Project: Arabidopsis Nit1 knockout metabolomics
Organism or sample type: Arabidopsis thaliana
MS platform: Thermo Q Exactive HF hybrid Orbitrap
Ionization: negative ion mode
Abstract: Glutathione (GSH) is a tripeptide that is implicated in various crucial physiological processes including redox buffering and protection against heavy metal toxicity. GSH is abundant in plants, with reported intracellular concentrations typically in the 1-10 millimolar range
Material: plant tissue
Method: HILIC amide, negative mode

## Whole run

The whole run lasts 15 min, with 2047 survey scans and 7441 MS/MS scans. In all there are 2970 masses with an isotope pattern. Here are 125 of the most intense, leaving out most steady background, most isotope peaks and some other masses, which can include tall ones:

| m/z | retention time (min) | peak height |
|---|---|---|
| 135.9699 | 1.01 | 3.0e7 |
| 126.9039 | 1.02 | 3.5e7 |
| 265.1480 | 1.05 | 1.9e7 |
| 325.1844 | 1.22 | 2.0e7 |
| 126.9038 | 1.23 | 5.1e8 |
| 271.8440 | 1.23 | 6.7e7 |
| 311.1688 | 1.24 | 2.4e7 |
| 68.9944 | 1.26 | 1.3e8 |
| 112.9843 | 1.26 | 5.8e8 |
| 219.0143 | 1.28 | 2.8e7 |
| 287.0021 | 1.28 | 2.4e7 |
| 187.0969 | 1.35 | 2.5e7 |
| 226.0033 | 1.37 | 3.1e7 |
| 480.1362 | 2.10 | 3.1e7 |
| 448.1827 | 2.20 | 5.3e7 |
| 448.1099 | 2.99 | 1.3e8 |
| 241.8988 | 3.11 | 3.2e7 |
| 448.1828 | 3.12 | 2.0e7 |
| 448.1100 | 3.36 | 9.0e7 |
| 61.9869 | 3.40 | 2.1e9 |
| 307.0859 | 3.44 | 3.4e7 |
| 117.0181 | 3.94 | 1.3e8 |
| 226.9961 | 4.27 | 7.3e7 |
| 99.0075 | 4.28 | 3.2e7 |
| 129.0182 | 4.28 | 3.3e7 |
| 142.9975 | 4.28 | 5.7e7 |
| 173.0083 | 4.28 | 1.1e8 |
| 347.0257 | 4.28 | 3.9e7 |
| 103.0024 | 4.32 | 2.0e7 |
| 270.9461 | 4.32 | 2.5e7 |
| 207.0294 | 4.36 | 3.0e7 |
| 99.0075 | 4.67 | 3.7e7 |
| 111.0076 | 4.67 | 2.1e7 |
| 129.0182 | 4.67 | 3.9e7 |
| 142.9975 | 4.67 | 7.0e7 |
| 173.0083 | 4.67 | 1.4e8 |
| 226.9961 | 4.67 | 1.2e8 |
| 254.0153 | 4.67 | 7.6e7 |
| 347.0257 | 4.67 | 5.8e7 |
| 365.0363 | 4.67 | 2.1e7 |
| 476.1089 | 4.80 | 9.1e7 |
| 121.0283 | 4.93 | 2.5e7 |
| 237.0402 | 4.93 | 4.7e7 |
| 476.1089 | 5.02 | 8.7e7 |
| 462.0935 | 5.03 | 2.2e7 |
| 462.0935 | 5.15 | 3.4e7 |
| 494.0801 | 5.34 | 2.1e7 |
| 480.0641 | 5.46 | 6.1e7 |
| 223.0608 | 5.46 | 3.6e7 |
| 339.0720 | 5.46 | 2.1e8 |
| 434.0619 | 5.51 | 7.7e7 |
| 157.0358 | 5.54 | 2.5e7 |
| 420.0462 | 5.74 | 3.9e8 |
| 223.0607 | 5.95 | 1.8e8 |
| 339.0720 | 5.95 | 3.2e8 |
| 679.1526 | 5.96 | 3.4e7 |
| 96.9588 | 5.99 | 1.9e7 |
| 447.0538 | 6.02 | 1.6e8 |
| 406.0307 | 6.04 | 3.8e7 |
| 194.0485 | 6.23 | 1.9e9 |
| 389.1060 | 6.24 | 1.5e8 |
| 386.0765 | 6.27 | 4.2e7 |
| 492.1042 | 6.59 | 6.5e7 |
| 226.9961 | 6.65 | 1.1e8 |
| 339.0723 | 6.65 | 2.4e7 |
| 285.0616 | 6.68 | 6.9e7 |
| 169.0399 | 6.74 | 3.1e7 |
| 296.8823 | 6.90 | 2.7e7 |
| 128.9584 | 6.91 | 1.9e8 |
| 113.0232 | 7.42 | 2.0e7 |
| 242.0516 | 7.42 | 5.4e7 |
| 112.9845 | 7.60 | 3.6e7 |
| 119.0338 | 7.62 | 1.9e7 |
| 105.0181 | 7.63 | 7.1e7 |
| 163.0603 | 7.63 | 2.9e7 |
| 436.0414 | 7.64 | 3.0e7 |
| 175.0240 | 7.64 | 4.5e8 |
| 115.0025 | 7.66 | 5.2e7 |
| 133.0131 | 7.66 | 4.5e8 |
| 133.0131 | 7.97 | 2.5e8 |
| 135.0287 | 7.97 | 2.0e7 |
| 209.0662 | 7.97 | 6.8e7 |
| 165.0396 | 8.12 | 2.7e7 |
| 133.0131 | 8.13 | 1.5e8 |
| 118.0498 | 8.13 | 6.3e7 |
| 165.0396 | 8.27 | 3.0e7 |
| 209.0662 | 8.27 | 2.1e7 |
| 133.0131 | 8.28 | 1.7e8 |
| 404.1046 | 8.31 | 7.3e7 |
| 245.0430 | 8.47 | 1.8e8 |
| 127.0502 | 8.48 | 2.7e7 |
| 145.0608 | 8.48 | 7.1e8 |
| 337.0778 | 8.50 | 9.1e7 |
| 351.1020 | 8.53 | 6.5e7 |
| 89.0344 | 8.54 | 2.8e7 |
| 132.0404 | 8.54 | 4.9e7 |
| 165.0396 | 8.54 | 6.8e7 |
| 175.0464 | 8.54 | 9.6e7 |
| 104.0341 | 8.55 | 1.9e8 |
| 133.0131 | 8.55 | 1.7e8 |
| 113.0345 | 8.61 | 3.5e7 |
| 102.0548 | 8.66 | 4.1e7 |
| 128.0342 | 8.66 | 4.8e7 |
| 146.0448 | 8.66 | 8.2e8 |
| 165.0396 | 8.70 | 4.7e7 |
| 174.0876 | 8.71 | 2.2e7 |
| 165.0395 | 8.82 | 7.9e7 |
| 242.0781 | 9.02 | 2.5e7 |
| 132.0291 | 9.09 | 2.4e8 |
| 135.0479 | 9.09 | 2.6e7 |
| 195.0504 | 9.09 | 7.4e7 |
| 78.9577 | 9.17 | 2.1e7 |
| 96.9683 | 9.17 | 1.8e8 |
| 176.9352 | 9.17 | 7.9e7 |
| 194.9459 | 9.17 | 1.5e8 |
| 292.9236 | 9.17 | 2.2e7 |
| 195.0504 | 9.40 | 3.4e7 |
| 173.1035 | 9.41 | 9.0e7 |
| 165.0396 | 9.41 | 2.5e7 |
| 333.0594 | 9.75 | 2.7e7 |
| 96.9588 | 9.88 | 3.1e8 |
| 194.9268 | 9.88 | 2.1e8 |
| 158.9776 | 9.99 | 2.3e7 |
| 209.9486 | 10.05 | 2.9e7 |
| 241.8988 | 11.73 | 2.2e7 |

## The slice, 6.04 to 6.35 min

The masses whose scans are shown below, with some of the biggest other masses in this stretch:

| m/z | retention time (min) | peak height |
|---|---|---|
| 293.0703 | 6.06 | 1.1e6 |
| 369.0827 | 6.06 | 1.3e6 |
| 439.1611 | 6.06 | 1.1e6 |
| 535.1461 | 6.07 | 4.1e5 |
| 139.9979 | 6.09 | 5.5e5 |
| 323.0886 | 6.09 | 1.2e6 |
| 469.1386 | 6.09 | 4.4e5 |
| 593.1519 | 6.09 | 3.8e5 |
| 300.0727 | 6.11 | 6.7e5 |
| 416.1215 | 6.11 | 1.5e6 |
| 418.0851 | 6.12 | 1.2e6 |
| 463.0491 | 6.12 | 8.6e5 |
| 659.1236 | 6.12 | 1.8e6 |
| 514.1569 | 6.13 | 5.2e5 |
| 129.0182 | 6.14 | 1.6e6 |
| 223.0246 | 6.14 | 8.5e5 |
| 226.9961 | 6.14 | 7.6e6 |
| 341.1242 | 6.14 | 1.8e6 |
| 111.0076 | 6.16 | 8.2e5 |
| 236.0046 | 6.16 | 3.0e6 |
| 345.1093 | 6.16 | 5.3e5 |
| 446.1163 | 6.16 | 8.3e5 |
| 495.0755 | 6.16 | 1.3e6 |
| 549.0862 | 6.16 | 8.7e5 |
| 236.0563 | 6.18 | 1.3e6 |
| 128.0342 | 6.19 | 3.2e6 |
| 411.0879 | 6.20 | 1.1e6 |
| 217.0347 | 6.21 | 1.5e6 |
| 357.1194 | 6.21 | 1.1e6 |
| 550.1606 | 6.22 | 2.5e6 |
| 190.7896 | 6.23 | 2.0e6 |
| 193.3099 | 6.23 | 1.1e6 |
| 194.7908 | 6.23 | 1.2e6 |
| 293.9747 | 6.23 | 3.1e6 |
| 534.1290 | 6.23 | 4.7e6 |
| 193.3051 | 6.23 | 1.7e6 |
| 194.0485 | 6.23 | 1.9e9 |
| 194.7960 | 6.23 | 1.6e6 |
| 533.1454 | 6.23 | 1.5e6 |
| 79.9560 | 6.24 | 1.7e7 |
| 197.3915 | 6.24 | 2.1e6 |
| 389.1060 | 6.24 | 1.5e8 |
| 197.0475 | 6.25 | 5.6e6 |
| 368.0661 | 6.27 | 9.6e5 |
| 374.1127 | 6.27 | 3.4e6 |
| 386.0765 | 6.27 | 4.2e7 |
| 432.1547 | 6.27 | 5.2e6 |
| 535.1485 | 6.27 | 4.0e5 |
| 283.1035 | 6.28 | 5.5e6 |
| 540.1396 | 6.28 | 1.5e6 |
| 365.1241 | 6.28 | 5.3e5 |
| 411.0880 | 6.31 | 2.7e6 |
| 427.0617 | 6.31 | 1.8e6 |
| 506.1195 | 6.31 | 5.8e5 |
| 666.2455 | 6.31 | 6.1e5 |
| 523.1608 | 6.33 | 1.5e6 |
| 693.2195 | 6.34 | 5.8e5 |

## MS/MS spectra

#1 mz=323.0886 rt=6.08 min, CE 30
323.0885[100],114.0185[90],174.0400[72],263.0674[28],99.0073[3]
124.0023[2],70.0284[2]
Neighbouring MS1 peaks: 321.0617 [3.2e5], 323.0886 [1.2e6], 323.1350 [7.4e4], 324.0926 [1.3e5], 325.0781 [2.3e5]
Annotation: Mass differences fit C2H4O2 to 263.0674. Ranked ion formulas (unconfirmed): C14H15N2O7- 0.57. If right, neutral C14H16N2O7, [M-H]-. Assuming C14H15N2O7-: fragment formulas: 263.0674 C12H11N2O5-, 174.0400 C6H8NO5-, 114.0185 C4H4NO3-.

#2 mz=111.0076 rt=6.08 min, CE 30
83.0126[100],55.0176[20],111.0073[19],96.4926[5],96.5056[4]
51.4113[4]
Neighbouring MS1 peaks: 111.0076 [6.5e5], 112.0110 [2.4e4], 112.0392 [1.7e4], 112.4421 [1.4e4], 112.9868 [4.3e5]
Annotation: Likely formula C5H4O3 ([M-H]-, ion C5H3O3-). This scan alone may not settle the call. Estimated probability 0.71.
Fragment ions:
- 55.0176 C3H3O-
- 83.0126 C4H3O2-
- 111.0073 precursor
Candidates for C5H4O3 [M-H]-, with the chance of each:
- 3-hydroxy-2H-pyran-2-one, O=c1occcc1O 26%
- 3-Hydroxy-4H-pyran-4-one, O=c1ccocc1O 3%
- not listed 71%

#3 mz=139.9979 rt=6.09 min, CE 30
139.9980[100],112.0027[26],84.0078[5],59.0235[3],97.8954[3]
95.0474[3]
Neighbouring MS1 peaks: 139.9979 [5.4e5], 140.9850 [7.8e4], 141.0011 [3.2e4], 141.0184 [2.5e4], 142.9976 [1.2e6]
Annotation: Likely formula C5H3NO4 ([M-H]-, ion C5H2NO4-). Estimated probability 0.88.
Fragment ions:
- 84.0078 C3H2NO2-
- 112.0027 C4H2NO3-
- 139.9980 precursor
Candidates for C5H3NO4 [M-H]-, with the chance of each:
- (2,5-dioxopyrrol-3-yl) formate, O=COC1=CC(=O)NC1=O 6%
- oxazepine-3,4,5-trione, O=c1cco[nH]c(=O)c1=O 3%
- 5-hydroxy-3H-furo[2,3-d][1,3]oxazol-2-one, O=c1[nH]c2oc(O)cc2o1 3%
- not listed 88%

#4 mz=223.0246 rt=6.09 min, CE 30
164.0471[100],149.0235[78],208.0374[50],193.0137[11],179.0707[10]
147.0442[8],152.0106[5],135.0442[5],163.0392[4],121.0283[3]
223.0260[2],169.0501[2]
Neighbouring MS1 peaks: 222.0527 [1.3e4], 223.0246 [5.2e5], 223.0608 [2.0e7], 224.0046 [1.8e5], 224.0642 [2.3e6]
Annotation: Likely formula C10H8O6 ([M-H]-, ion C10H7O6-). Some main peaks are unassigned, so the spectrum may be mixed. The spectrum may be mixed.

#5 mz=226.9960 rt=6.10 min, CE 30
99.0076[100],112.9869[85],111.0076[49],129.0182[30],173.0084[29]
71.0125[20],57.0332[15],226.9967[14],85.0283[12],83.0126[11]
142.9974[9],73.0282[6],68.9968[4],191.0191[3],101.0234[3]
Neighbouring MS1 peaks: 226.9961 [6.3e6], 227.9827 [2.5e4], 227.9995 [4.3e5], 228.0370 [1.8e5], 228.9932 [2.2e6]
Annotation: Likely formula C6H9ClO7 ([M-H]-, ion C6H8ClO7-). Estimated probability 0.81.
Fragment ions:
- 57.0332 C3H5O-
- 71.0125 C3H3O2-
- 73.0282 C3H5O2-
- 83.0126 C4H3O2-
- 85.0283 C4H5O2-
- 99.0076 C4H3O3-
- 111.0076 C5H3O3-
- 112.9869 C4HO4-
- 129.0182 C5H5O4-
- 142.9974 C5H3O5-
- 173.0084 C6H5O6-
- 226.9967 precursor
Candidates, with the chance of each:
- O=C1OC(C(O)CO)C2(O)OC12O as [M+Cl]- 8%
- 5-[(1S)-1,2-dihydroxyethyl]-4-hydroperoxyoxolane-2,3-dione, O=C1OC(C(O)CO)C(OO)C1=O as [M+Cl]- 7%
- 5-[(1S)-1,2-dihydroxyethyl]-3,3-dihydroxyoxolane-2,4-dione, O=C1OC(C(O)CO)C(=O)C1(O)O as [M+Cl]- 6%
- O=C(O)C(O)C(O)C(Cl)C(O)C(=O)O as [M-H]- (in silico) 4%
- not listed 75%

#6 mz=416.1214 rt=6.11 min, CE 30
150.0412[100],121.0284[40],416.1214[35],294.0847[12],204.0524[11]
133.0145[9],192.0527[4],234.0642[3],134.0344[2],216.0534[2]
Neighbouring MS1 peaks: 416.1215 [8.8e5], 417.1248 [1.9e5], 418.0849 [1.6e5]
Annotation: Likely formula C18H19N5O7 ([M-H]-, ion C18H18N5O7-). Estimated probability 0.86. Likely class: Purine nucleosides.
Fragment ions:
- 121.0284 C7H5O2-
- 150.0412 C5H4N5O-
- 294.0847 C16H12N3O3-
- 416.1214 precursor

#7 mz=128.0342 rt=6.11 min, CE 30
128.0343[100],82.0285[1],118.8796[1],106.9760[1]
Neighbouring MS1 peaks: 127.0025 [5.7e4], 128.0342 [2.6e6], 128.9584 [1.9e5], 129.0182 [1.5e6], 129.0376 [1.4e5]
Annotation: Tentative composition C5H6NO3-.

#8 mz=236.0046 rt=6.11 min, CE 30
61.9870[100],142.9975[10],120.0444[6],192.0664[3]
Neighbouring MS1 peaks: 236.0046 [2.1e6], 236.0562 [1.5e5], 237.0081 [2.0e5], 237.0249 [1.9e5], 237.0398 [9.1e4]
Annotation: Small ions: 142.9975 C5H3O5-. Ranked ion formulas (unconfirmed): C6H6NO9- 0.50; C7H10NO4S2- 0.49.

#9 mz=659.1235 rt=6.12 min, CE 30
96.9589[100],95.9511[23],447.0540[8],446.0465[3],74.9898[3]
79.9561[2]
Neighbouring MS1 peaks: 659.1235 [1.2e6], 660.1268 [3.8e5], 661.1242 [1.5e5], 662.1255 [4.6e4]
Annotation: Likely inorganic or metal-containing ion. Estimated probability 0.80.

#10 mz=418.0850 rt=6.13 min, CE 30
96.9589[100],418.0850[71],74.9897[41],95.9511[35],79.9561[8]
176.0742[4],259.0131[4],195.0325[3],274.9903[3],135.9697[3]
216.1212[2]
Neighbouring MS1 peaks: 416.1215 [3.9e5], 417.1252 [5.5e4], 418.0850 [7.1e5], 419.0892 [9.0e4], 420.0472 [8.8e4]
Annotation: Likely formula C13H25NO10S2 ([M-H]-, ion C13H24NO10S2-). Estimated probability 0.94. Likely class: Organooxygen compounds.
Fragment ions:
- 74.9897 C2H3OS-
- 96.9589 HO4S-
- 176.0742 C7H14NO2S-
- 418.0850 precursor

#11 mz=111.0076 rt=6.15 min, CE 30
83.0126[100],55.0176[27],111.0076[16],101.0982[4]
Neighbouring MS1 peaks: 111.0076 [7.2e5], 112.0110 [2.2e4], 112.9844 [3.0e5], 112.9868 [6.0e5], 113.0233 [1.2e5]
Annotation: Likely formula C5H4O3 ([M-H]-, ion C5H3O3-). This scan alone may not settle the call. Estimated probability 0.71.
Fragment ions:
- 55.0176 C3H3O-
- 83.0126 C4H3O2-
- 111.0076 precursor
Candidates for C5H4O3 [M-H]-, with the chance of each:
- 3-hydroxy-2H-pyran-2-one, O=c1occcc1O 26%
- 3-Hydroxy-4H-pyran-4-one, O=c1ccocc1O 3%
- not listed 71%

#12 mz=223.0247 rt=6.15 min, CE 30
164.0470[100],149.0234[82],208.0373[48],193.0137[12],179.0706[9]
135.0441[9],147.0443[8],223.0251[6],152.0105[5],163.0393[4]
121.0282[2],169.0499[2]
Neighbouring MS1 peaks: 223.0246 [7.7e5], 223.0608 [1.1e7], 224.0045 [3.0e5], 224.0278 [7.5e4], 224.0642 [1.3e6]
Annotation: Likely formula C10H8O6 ([M-H]-, ion C10H7O6-). Some main peaks are unassigned, so the spectrum may be mixed. The spectrum may be mixed.

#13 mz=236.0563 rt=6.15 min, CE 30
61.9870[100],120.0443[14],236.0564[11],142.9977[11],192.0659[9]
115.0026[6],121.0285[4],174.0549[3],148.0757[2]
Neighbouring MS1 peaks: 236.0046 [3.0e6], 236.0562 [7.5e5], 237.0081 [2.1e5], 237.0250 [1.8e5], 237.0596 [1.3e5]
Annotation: Composition C11H10NO5-; not identified further. Estimated probability 0.99.
Fragment ions:
- 115.0026 C4H3O4-
- 120.0443 C7H6NO-
- 121.0285 C7H5O2-
- 142.9977 C5H3O5-
- 192.0659 C10H10NO3-
- 236.0564 precursor

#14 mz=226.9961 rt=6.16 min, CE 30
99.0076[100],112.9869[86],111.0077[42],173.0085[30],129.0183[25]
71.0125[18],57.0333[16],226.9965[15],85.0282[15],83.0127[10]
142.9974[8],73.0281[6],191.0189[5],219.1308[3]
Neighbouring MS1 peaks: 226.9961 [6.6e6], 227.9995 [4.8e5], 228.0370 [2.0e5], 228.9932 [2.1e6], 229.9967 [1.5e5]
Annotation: Likely formula C6H9ClO7 ([M-H]-, ion C6H8ClO7-). Estimated probability 0.81.
Fragment ions:
- 57.0333 C3H5O-
- 71.0125 C3H3O2-
- 73.0281 C3H5O2-
- 83.0127 C4H3O2-
- 85.0282 C4H5O2-
- 99.0076 C4H3O3-
- 111.0077 C5H3O3-
- 112.9869 C4HO4-
- 129.0183 C5H5O4-
- 142.9974 C5H3O5-
- 173.0085 C6H5O6-
- 191.0189 C6H7O7-
- 226.9965 precursor
Candidates, with the chance of each:
- O=C1OC(C(O)CO)C2(O)OC12O as [M+Cl]- 8%
- 5-[(1S)-1,2-dihydroxyethyl]-4-hydroperoxyoxolane-2,3-dione, O=C1OC(C(O)CO)C(OO)C1=O as [M+Cl]- 7%
- 5-[(1S)-1,2-dihydroxyethyl]-3,3-dihydroxyoxolane-2,4-dione, O=C1OC(C(O)CO)C(=O)C1(O)O as [M+Cl]- 6%
- O=C(O)C(O)C(O)C(Cl)C(O)C(=O)O as [M-H]- (in silico) 4%
- not listed 75%

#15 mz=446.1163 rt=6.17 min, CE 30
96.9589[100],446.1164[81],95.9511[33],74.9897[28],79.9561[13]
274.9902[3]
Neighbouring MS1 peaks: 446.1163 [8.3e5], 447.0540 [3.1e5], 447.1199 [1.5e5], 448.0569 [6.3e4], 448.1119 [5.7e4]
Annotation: Likely formula C15H29NO10S2 ([M-H]-, ion C15H28NO10S2-). Estimated probability 0.96. Likely class: Organooxygen compounds.
Fragment ions:
- 74.9897 C2H3OS-
- 96.9589 HO4S-
- 446.1164 precursor
Candidates for C15H29NO10S2 [M-H]-, with the chance of each:
- O=S(=O)(O)ON=C(CCCCCCCCO)SC1OC(CO)C(O)C(O)C1O (in silico) 4%
- CC(O)CCCCCCC(=NOS(=O)(=O)O)SC1OC(CO)C(O)C(O)C1O (in silico) 4%
- CC(CO)CCCCCC(=NOS(=O)(=O)O)SC1OC(CO)C(O)C(O)C1O (in silico) 3%
- CCCC(O)CCCCC(=NOS(=O)(=O)O)SC1OC(CO)C(O)C(O)C1O (in silico) 3%
- not listed 86%

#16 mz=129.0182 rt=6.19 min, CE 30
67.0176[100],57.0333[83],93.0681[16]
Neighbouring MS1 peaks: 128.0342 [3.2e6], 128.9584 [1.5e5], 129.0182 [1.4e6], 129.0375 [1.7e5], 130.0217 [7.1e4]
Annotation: Composition C5H5O4-; not identified further. Estimated probability 0.99.
Fragment ions:
- 57.0333 C3H5O-
- 67.0176 C4H3O-

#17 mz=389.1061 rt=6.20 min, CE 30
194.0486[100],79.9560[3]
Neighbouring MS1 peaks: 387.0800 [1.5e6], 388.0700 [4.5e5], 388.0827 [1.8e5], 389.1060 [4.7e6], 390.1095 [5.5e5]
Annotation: Tentative composition C12H25N2O8S2-. Estimated probability 0.82.
Fragment ions:
- 194.0486 C6H12NO4S-

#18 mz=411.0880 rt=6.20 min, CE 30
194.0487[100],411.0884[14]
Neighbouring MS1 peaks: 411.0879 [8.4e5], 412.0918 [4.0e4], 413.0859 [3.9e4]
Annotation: Tentative composition C12H24N2NaO8S2-. This ion alone may not settle the call. Estimated probability 0.81.
Fragment ions:
- 194.0487 C6H12NO4S-
- 411.0884 precursor

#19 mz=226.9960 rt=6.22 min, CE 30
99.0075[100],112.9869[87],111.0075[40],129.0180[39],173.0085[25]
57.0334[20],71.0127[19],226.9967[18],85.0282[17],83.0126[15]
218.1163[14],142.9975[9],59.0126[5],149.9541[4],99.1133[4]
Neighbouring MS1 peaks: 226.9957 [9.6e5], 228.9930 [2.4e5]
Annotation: Likely formula C6H9ClO7 ([M-H]-, ion C6H8ClO7-). Estimated probability 0.80.
Fragment ions:
- 57.0334 C3H5O-
- 59.0126 C2H3O2-
- 71.0127 C3H3O2-
- 83.0126 C4H3O2-
- 85.0282 C4H5O2-
- 99.0075 C4H3O3-
- 111.0075 C5H3O3-
- 112.9869 C4HO4-
- 129.0180 C5H5O4-
- 142.9975 C5H3O5-
- 173.0085 C6H5O6-
- 226.9967 precursor
Candidates, with the chance of each:
- O=C1OC(C(O)CO)C2(O)OC12O as [M+Cl]- 8%
- 5-[(1S)-1,2-dihydroxyethyl]-4-hydroperoxyoxolane-2,3-dione, O=C1OC(C(O)CO)C(OO)C1=O as [M+Cl]- 7%
- 5-[(1S)-1,2-dihydroxyethyl]-3,3-dihydroxyoxolane-2,4-dione, O=C1OC(C(O)CO)C(=O)C1(O)O as [M+Cl]- 6%
- O=C(O)C(O)C(O)C(Cl)C(O)C(=O)O as [M-H]- (in silico) 4%
- not listed 75%

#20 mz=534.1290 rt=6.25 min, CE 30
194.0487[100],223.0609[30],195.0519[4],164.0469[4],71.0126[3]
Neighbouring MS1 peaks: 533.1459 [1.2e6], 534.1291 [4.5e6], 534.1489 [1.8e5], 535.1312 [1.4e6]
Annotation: Ranked ion formulas (unconfirmed): C21H28NO13S- 0.34.

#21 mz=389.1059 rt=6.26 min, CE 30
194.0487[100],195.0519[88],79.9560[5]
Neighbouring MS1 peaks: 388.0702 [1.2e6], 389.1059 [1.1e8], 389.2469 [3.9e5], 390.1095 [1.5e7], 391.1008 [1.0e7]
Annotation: Composition C12H25N2O8S2-; not identified further. This ion alone may not settle the call. Estimated probability 0.98.
Fragment ions:
- 194.0487 C6H12NO4S-

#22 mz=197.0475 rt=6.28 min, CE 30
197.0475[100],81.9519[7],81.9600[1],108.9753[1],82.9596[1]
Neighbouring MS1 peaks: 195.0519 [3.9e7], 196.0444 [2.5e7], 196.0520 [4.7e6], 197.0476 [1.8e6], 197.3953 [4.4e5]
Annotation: Likely inorganic or metal-containing ion. Estimated probability 0.80.

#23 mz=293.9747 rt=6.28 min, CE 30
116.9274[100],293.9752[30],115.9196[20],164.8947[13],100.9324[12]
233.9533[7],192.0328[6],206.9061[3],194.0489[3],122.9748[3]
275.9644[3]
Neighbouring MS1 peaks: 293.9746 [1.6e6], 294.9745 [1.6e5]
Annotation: Likely inorganic or metal-containing ion. Estimated probability 0.80.

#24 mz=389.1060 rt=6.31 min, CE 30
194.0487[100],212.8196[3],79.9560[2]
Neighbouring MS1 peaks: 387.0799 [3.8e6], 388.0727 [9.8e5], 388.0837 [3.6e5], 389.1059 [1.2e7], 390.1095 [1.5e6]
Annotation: Tentative composition C12H25N2O8S2-. Estimated probability 0.85.
Fragment ions:
- 194.0487 C6H12NO4S-

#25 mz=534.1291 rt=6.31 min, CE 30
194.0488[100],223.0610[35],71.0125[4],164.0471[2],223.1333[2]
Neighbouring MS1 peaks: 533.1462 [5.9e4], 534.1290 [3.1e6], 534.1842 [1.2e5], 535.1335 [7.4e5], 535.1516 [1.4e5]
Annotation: Ranked ion formulas (unconfirmed): C21H28NO13S- 0.57. If right, neutral C21H29NO13S, [M-H]-. Assuming C21H28NO13S-: fragment formulas: 194.0488 C6H12NO4S-, 71.0125 C3H3O2-.

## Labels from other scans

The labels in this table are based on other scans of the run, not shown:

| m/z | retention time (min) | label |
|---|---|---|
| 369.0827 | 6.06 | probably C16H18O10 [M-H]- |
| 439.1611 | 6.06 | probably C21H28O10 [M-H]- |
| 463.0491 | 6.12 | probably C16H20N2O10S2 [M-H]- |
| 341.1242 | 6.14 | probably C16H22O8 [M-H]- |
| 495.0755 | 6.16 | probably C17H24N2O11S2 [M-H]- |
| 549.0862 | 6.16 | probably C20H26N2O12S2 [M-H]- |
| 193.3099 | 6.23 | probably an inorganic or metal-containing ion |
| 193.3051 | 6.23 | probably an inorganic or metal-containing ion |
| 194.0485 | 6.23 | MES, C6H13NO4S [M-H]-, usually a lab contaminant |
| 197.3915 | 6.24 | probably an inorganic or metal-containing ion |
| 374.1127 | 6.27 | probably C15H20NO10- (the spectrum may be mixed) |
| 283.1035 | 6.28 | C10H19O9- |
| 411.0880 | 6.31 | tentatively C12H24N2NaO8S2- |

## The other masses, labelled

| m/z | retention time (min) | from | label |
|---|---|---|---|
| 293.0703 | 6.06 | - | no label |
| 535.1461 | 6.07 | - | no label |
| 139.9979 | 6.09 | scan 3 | probably C5H3NO4 [M-H]- |
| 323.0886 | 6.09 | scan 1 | no label |
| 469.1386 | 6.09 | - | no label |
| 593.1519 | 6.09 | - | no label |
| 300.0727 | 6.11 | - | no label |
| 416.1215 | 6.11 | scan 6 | probably C18H19N5O7 [M-H]- |
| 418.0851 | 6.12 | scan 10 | probably C13H25NO10S2 [M-H]- |
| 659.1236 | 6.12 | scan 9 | probably an inorganic or metal-containing ion |
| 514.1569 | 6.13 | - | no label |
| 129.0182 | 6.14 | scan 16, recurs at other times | C5H5O4- (perhaps background, or a peak's tail) |
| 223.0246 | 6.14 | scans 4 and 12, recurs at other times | probably C10H8O6 [M-H]- (the spectrum may be mixed) (perhaps background, or a peak's tail) |
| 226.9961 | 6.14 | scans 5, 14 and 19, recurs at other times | probably C6H9ClO7 [M-H]- (perhaps background, or a peak's tail) |
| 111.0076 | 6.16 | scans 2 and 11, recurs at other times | probably C5H4O3 [M-H]- (perhaps background, or a peak's tail) |
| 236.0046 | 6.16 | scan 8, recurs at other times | no label (perhaps background, or a peak's tail) |
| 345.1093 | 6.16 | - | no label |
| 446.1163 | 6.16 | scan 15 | probably C15H29NO10S2 [M-H]- |
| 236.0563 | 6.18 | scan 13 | C11H10NO5- |
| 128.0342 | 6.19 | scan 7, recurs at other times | tentatively C5H6NO3- (perhaps background, or a peak's tail) |
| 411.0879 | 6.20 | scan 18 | tentatively C12H24N2NaO8S2- |
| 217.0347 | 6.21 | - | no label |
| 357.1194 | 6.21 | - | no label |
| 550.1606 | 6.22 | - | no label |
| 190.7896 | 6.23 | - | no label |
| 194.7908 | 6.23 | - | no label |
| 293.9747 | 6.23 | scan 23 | probably an inorganic or metal-containing ion |
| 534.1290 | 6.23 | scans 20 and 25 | no label |
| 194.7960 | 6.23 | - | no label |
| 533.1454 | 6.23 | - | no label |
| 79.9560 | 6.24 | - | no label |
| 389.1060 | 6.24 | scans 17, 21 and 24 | tentatively C12H25N2O8S2- |
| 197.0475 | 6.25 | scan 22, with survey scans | probably an isotope peak of 194.0485 |
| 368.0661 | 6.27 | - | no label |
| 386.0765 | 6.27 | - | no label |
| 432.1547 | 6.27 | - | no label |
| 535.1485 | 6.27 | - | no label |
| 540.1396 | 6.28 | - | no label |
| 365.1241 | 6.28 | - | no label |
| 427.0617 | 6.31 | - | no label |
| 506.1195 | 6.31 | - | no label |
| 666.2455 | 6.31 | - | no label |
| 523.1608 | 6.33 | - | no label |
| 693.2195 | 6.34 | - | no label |